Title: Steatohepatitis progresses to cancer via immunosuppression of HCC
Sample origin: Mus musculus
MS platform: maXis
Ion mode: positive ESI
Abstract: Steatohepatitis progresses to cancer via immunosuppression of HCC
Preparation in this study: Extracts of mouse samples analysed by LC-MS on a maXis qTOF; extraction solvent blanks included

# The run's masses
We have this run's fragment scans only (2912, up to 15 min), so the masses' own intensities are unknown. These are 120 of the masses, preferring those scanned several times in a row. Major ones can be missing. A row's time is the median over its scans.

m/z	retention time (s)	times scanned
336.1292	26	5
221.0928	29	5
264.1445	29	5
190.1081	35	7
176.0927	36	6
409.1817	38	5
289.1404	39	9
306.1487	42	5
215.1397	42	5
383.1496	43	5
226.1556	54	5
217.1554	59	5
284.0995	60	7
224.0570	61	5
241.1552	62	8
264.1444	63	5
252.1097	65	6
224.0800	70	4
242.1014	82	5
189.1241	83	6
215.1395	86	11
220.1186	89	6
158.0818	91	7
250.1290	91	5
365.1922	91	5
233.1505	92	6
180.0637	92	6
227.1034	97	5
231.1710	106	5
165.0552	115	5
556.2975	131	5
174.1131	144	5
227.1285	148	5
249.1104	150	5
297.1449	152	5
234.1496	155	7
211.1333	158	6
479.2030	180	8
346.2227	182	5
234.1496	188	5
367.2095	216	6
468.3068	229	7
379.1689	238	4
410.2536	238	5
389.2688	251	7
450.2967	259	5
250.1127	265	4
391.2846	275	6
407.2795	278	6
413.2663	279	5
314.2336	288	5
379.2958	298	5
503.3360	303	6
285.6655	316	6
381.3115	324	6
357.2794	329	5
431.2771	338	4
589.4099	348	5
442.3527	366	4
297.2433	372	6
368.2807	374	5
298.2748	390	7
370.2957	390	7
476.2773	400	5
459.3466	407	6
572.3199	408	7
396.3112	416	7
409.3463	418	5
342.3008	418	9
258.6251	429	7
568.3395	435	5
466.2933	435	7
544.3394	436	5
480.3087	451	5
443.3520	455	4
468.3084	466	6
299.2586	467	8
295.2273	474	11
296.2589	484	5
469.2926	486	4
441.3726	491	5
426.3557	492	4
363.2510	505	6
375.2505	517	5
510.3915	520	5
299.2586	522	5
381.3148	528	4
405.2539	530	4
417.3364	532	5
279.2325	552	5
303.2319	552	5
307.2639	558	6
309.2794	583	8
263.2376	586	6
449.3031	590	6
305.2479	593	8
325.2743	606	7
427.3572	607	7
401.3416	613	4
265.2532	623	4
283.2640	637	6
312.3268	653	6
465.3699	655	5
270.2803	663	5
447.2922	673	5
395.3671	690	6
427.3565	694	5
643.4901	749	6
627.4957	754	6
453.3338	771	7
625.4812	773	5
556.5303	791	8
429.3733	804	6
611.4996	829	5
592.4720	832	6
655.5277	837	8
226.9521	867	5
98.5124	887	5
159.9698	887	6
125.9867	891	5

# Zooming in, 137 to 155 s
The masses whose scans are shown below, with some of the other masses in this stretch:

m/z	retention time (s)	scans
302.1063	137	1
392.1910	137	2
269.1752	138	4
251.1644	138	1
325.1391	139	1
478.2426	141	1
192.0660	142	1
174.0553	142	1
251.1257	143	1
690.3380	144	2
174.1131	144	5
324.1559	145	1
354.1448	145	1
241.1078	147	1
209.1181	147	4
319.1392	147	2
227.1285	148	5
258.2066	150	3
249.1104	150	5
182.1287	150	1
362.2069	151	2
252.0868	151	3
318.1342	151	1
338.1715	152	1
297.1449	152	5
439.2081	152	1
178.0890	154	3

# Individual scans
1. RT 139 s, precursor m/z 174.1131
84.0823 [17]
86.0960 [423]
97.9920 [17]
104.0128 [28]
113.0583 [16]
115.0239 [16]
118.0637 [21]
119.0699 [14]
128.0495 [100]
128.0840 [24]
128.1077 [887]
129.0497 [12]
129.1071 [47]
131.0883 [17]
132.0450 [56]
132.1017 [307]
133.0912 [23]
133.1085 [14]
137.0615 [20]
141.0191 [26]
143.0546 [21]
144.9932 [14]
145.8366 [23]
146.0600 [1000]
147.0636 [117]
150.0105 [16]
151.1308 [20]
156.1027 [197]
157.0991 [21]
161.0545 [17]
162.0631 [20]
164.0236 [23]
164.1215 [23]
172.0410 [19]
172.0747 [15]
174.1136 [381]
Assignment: Ion C8H16NO3+, likely [M+H]+ of C8H15NO3; structure open. (p = 0.97). Class: Carboxylic acids and derivatives.
Possible structures for C8H15NO3 [M+H]+ (probability): N-acetyl-l-leucine, CC(=O)NC(CC(C)C)C(=O)O 37%; N-acetyl-d-norleucine, CCCCC(NC(C)=O)C(=O)O 7%; N-Acetyl-allo-isoleucine, CCC(C)C(NC(C)=O)C(=O)O 4%; not listed 52%
Peak assignments: m/z 86.0960 C5H12N+; m/z 128.1077 C7H14NO+; m/z 132.1017 C6H14NO2+; m/z 156.1027 C8H14NO2+; m/z 174.1136 precursor

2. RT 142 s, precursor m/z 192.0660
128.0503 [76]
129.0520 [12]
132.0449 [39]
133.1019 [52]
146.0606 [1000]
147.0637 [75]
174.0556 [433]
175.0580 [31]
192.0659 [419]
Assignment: Composition C10H10NO3+; not identified further. (p = 1.00). Class: Indoles and derivatives.
Peak assignments: m/z 128.0503 C9H6N+; m/z 146.0606 C9H8NO+; m/z 174.0556 C10H8NO2+; m/z 192.0659 precursor

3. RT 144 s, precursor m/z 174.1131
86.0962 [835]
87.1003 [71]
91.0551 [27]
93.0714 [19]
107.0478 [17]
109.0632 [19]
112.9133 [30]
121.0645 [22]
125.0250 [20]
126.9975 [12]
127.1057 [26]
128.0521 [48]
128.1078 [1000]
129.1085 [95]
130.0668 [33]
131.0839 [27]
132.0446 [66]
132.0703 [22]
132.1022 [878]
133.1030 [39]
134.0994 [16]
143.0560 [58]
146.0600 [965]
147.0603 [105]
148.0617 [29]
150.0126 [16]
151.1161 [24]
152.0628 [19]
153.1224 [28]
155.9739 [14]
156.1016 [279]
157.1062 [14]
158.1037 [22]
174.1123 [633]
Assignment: Tentatively N-acetyl-l-leucine, CC(=O)NC(CC(C)C)C(=O)O or a related isomer (C8H15NO3, [M+H]+). (p = 0.58). Class: Carboxylic acids and derivatives.
Peak assignments: m/z 86.0962 C5H12N+; m/z 128.1078 C7H14NO+; m/z 132.1022 C6H14NO2+; m/z 156.1016 C8H14NO2+; m/z 174.1123 precursor

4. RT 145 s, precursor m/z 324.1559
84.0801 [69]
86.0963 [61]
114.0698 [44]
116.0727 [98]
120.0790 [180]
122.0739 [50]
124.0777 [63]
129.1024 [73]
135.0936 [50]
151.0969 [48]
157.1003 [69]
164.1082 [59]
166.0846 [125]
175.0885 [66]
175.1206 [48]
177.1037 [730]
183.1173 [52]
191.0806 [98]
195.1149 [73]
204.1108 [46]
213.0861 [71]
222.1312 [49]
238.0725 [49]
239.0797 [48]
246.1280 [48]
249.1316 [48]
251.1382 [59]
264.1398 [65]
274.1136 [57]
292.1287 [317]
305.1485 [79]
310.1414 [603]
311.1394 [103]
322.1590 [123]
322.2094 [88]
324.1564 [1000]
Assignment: Ion formula probably C15H22N3O5+. This spectrum alone may not be enough to confirm it. (p = 0.54).
Possible structures for C15H21N3O5 [M+H]+ (probability): Gly-Thr-Phe, CC(O)C(NC(=O)CN)C(=O)NC(Cc1ccccc1)C(=O)O 33%; not listed 67%
Peak assignments: m/z 84.0801 C5H10N+; m/z 86.0963 C5H12N+; m/z 129.1024 C6H13N2O+; m/z 151.0969 C6H15O4+; m/z 157.1003 C12H13+; m/z 164.1082 C10H14NO+; m/z 177.1037 C10H13N2O+; m/z 183.1173 C14H15+; m/z 191.0806 C10H11N2O2+; m/z 213.0861 C9H13N2O4+; m/z 238.0725 C11H12NO5+; m/z 251.1382 C13H19N2O3+; m/z 292.1287 C14H18N3O4+; m/z 310.1414 C14H20N3O5+; m/z 324.1564 precursor

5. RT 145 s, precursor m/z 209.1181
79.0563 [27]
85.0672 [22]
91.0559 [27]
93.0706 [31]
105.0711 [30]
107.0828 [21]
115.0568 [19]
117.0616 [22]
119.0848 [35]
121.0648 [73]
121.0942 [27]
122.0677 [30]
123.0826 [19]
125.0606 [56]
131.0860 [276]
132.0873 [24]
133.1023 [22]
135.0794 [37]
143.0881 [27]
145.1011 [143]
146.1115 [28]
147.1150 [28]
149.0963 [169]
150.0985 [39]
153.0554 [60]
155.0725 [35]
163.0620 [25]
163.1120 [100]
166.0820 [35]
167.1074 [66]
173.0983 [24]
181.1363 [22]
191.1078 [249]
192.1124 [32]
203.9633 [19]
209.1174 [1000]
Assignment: Composition C12H17O3+; not identified further. (p = 1.00).
Peak assignments: m/z 93.0706 C7H9+; m/z 105.0711 C8H9+; m/z 119.0848 C9H11+; m/z 121.0648 C8H9O+; m/z 125.0606 C7H9O2+; m/z 131.0860 C10H11+; m/z 133.1023 C10H13+; m/z 135.0794 C9H11O+; m/z 145.1011 C11H13+; m/z 149.0963 C10H13O+; m/z 153.0554 C8H9O3+; m/z 163.1120 C11H15O+; m/z 167.1074 C10H15O2+; m/z 191.1078 C12H15O2+; m/z 209.1174 precursor

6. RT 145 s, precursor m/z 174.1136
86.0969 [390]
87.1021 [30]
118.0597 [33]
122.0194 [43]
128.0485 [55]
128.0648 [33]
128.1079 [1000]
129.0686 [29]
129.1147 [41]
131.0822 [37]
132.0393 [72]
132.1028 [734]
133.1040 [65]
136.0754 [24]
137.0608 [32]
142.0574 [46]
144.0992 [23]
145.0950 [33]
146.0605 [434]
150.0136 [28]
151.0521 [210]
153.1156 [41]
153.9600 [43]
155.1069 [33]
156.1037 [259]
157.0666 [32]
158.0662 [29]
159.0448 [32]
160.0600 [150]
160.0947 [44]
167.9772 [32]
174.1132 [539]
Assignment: Ion C8H16NO3+, likely [M+H]+ of C8H15NO3; structure open. A better scan would help confirm this. (p = 0.83).
Possible structures for C8H15NO3 [M+H]+ (probability): N-acetyl-l-leucine, CC(=O)NC(CC(C)C)C(=O)O 20%; N-Acetyl-allo-isoleucine, CCC(C)C(NC(C)=O)C(=O)O 9%; not listed 71%
Peak assignments: m/z 86.0969 C5H12N+; m/z 128.1079 C7H14NO+; m/z 132.1028 C6H14NO2+; m/z 174.1132 precursor

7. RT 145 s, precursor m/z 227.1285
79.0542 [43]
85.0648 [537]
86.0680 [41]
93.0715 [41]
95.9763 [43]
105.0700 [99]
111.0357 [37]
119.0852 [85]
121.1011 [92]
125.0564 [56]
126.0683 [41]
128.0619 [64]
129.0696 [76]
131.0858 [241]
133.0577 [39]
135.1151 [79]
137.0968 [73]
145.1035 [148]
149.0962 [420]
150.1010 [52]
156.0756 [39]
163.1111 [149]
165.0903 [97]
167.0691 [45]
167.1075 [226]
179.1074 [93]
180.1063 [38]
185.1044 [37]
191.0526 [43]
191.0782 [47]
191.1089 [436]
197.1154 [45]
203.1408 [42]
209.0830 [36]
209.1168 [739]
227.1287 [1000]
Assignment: Tentatively 12-hydroxyjasmonic acid, O=C(O)CC1CCC(=O)C1CC=CCCO or a related isomer (C12H18O4, [M+H]+). (p = 0.69).
Possible structures for C12H18O4 [M+H]+ (probability): 12-hydroxyjasmonic acid, O=C(O)CC1CCC(=O)C1CC=CCCO 45%; 4'-hydroxyjasmonic acid, CC(O)C=CCC1C(=O)CCC1CC(=O)O 3%; not listed 52%
Peak assignments: m/z 79.0542 C6H7+; m/z 85.0648 C5H9O+; m/z 105.0700 C8H9+; m/z 119.0852 C9H11+; m/z 121.1011 C9H13+; m/z 129.0696 C10H9+; m/z 131.0858 C10H11+; m/z 137.0968 C9H13O+; m/z 149.0962 C10H13O+; m/z 163.1111 C11H15O+; m/z 165.0903 C10H13O2+; m/z 167.1075 C10H15O2+; m/z 179.1074 C11H15O2+; m/z 209.1168 C12H17O3+; m/z 227.1287 precursor

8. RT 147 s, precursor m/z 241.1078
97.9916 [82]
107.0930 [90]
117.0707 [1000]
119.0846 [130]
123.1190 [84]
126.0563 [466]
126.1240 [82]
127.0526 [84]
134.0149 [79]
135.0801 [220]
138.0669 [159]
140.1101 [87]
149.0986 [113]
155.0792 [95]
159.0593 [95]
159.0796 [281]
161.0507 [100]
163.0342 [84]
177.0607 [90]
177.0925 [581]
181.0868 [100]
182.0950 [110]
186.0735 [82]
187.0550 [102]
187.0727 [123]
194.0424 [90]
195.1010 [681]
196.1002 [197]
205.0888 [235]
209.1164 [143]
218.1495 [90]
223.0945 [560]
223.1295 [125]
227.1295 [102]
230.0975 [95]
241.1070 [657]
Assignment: Composition C12H17O5+; not identified further. (p = 0.95).
Peak assignments: m/z 117.0707 C9H9+; m/z 119.0846 C9H11+; m/z 135.0801 C9H11O+; m/z 138.0669 C8H10O2+•; m/z 159.0796 C11H11O+; m/z 177.0925 C11H13O2+; m/z 181.0868 C10H13O3+; m/z 182.0950 C10H14O3+•; m/z 195.1010 C11H15O3+; m/z 241.1070 precursor

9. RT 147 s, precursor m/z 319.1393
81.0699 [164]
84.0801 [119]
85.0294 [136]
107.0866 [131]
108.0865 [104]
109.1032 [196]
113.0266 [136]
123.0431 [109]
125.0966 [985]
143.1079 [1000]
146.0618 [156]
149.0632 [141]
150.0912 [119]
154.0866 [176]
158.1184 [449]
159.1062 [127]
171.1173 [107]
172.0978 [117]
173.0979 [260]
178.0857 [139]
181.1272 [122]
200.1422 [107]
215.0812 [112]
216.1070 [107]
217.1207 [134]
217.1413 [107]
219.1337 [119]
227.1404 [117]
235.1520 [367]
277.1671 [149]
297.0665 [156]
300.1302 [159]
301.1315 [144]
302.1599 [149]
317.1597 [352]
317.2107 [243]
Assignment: Precursor loses C6H8O6 to 143.1079. Small ions: 158.1184 C8H16NO2+, 143.1079 C8H15O2+, 107.0866 C8H11+, 85.0294 C4H5O2+, 84.0801 C5H10N+, 81.0699 C6H9+.

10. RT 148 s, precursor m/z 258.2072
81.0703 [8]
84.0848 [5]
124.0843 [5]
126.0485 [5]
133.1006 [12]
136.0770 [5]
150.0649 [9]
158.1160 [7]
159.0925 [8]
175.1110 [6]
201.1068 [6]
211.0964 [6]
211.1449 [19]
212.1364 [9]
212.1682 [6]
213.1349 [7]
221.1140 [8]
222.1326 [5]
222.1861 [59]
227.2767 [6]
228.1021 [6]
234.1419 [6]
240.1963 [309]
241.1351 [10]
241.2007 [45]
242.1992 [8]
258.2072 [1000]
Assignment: Ion C14H28NO3+, likely [M+H]+ of C14H27NO3; structure open. A better scan would help confirm this. (p = 0.85).
Peak assignments: m/z 222.1861 C14H24NO+; m/z 240.1963 C14H26NO2+; m/z 258.2072 precursor

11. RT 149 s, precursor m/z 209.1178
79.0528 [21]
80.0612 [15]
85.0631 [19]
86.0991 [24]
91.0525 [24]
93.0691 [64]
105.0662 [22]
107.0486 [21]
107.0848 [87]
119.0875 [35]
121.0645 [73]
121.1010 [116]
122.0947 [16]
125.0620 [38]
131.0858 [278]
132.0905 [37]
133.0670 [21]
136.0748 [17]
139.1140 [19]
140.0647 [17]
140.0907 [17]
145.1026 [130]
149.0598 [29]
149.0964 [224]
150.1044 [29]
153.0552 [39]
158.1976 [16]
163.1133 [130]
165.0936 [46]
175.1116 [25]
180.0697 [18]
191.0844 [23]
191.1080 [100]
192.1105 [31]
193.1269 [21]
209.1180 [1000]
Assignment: Elutes with scan 7, and together they fit one molecule, C12H18O4, as [M+H]+ there and [M+H-H2O]+ here. The ion is then C12H17O3+.
Peak assignments: m/z 93.0691 C7H9+; m/z 107.0486 C7H7O+; m/z 107.0848 C8H11+; m/z 121.0645 C8H9O+; m/z 121.1010 C9H13+; m/z 131.0858 C10H11+; m/z 145.1026 C11H13+; m/z 149.0598 C9H9O2+; m/z 149.0964 C10H13O+; m/z 150.1044 C10H14O+•; m/z 153.0552 C8H9O3+; m/z 191.1080 C12H15O2+; m/z 209.1180 precursor

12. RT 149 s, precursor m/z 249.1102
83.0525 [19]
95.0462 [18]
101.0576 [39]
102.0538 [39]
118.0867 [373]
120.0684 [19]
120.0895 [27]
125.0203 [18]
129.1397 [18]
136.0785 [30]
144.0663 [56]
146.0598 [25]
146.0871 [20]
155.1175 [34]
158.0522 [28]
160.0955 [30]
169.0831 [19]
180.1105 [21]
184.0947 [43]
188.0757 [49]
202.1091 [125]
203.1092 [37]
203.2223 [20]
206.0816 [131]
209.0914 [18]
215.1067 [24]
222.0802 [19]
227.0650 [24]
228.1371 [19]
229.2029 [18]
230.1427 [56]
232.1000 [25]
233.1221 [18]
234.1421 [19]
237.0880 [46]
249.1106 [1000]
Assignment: Elutes with scan 7, and together they fit one molecule, C12H18O4, as [M+H]+ there and [M+Na]+ here. So this ion is probably C12H18NaO4+.

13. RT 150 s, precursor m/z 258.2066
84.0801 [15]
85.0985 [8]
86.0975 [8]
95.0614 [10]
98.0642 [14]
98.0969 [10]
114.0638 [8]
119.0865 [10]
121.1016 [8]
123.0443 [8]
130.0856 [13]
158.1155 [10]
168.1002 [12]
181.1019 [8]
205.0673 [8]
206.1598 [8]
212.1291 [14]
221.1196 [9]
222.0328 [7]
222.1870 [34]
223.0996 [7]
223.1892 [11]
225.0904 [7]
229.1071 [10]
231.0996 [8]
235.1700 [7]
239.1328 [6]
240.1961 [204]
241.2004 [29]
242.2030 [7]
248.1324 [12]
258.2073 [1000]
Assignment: Ion C14H28NO3+, likely [M+H]+ of C14H27NO3; structure open. (p = 0.84).
Peak assignments: m/z 84.0801 C5H10N+; m/z 98.0969 C6H12N+; m/z 119.0865 C9H11+; m/z 121.1016 C9H13+; m/z 123.0443 C7H7O2+; m/z 130.0856 C6H12NO2+; m/z 222.1870 C14H24NO+; m/z 240.1961 C14H26NO2+; m/z 258.2073 precursor

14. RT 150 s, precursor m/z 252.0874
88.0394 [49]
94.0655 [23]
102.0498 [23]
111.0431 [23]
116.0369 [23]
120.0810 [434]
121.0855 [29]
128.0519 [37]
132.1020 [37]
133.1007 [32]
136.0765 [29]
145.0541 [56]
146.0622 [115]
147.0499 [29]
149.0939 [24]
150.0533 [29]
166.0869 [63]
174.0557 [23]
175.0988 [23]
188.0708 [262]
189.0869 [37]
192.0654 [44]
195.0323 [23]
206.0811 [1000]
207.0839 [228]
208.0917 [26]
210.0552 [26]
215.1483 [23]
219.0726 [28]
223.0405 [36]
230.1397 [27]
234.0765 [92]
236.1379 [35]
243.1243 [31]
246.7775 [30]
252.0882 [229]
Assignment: [M+H]+ of C12H13NO5, probably n-carboxyacetyl-d-phenylalanine, O=C(O)CC(=O)NC(Cc1ccccc1)C(=O)O. (p = 0.71). Class: Carboxylic acids and derivatives.
Possible structures for C12H13NO5 [M+H]+ (probability): n-carboxyacetyl-d-phenylalanine, O=C(O)CC(=O)NC(Cc1ccccc1)C(=O)O 71%; not listed 29%
Peak assignments: m/z 88.0394 C3H6NO2+; m/z 120.0810 C8H10N+ phenylalanine immonium; m/z 166.0869 C9H12NO2+; m/z 188.0708 C11H10NO2+; m/z 192.0654 C10H10NO3+; m/z 206.0811 C11H12NO3+; m/z 234.0765 C12H12NO4+; m/z 252.0882 precursor

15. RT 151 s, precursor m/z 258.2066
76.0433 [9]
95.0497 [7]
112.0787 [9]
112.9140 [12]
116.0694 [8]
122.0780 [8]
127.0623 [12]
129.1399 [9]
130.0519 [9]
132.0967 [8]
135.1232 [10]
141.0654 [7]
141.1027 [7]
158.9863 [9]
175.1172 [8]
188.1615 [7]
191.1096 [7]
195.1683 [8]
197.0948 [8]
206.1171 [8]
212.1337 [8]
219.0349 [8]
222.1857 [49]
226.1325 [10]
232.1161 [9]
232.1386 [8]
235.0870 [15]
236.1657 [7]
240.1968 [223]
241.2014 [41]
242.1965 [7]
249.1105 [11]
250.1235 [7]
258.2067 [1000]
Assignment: Ion C14H28NO3+, likely [M+H]+ of C14H27NO3; structure open. (p = 0.92).
Peak assignments: m/z 222.1857 C14H24NO+; m/z 240.1968 C14H26NO2+; m/z 258.2067 precursor

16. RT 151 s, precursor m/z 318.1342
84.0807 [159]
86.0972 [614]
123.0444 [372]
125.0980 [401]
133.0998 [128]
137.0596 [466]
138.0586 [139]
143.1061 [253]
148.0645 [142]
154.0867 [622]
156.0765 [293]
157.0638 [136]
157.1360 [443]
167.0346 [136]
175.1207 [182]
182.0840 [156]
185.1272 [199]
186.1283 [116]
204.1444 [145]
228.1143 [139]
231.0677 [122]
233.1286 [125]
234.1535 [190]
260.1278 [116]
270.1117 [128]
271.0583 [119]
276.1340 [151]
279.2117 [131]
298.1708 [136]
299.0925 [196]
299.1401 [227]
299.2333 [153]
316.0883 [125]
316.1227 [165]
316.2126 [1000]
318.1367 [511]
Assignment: Small ions: 86.0972 C5H12N+, 84.0807 C5H10N+. Possible markers: 86.0972 (leucine or isoleucine immonium), 84.0807 (lysine or pipecolate immonium).

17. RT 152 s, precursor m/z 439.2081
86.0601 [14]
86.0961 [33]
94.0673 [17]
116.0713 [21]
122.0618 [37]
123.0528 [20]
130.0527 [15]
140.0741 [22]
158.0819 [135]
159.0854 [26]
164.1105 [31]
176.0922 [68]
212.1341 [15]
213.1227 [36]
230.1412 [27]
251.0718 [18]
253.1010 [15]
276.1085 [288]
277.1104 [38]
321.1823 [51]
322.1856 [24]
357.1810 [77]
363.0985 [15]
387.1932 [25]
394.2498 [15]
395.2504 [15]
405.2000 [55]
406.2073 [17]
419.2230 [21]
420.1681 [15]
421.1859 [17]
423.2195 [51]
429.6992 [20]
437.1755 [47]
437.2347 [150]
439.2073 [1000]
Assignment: Small ions: 116.0713 C5H10NO2+, 86.0961 C5H12N+, 86.0601 C4H8NO+.

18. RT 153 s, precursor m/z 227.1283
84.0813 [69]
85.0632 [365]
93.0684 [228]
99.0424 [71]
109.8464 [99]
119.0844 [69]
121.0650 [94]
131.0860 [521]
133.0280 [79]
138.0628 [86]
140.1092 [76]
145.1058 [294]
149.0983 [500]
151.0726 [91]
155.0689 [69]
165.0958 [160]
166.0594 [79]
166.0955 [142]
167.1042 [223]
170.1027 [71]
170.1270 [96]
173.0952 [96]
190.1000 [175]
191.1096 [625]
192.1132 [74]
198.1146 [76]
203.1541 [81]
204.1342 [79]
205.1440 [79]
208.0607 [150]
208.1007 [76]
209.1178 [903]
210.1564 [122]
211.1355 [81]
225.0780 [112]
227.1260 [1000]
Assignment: Precursor loses H2O to 209.1178. Small ions: 84.0813 C5H10N+.

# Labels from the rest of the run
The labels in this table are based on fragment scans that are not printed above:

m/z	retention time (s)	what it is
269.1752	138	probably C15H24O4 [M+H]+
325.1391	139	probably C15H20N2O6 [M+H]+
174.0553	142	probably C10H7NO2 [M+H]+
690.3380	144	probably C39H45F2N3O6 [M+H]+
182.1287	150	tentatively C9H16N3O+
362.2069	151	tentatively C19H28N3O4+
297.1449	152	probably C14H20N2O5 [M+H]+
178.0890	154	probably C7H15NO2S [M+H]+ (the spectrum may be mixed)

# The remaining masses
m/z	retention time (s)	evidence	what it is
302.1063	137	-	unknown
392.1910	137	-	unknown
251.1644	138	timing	probably [M+H-H2O]+ of the molecule that gives 269.1752 (C15H24O4)
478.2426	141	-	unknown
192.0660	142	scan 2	C10H10NO3+
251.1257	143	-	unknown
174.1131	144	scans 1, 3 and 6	tentatively N-acetyl-l-leucine or an isomer, C8H15NO3 [M+H]+
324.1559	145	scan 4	tentatively C15H22N3O5+
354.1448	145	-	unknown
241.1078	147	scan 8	C12H17O5+
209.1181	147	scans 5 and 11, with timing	probably [M+H-H2O]+ of the molecule that gives 227.1285 (tentatively 12-hydroxyjasmonic acid or an isomer)
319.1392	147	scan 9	unknown
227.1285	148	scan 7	tentatively 12-hydroxyjasmonic acid or an isomer, C12H18O4 [M+H]+
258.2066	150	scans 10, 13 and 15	probably C14H27NO3 [M+H]+
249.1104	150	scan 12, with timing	probably [M+Na]+ of the molecule that gives 227.1285 (tentatively 12-hydroxyjasmonic acid or an isomer)
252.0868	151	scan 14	likely n-carboxyacetyl-d-phenylalanine, C12H13NO5 [M+H]+
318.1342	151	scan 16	unknown
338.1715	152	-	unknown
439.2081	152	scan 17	unknown

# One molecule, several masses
- At 138 s, 2 masses probably come from one molecule, C15H24O4: 269.1752 [M+H]+ and 251.1644 [M+H-H2O]+.
- At 148 s, 3 masses probably come from one molecule, tentatively 12-hydroxyjasmonic acid or an isomer (C12H18O4): 227.1285 [M+H]+, 249.1104 [M+Na]+ and 209.1181 [M+H-H2O]+.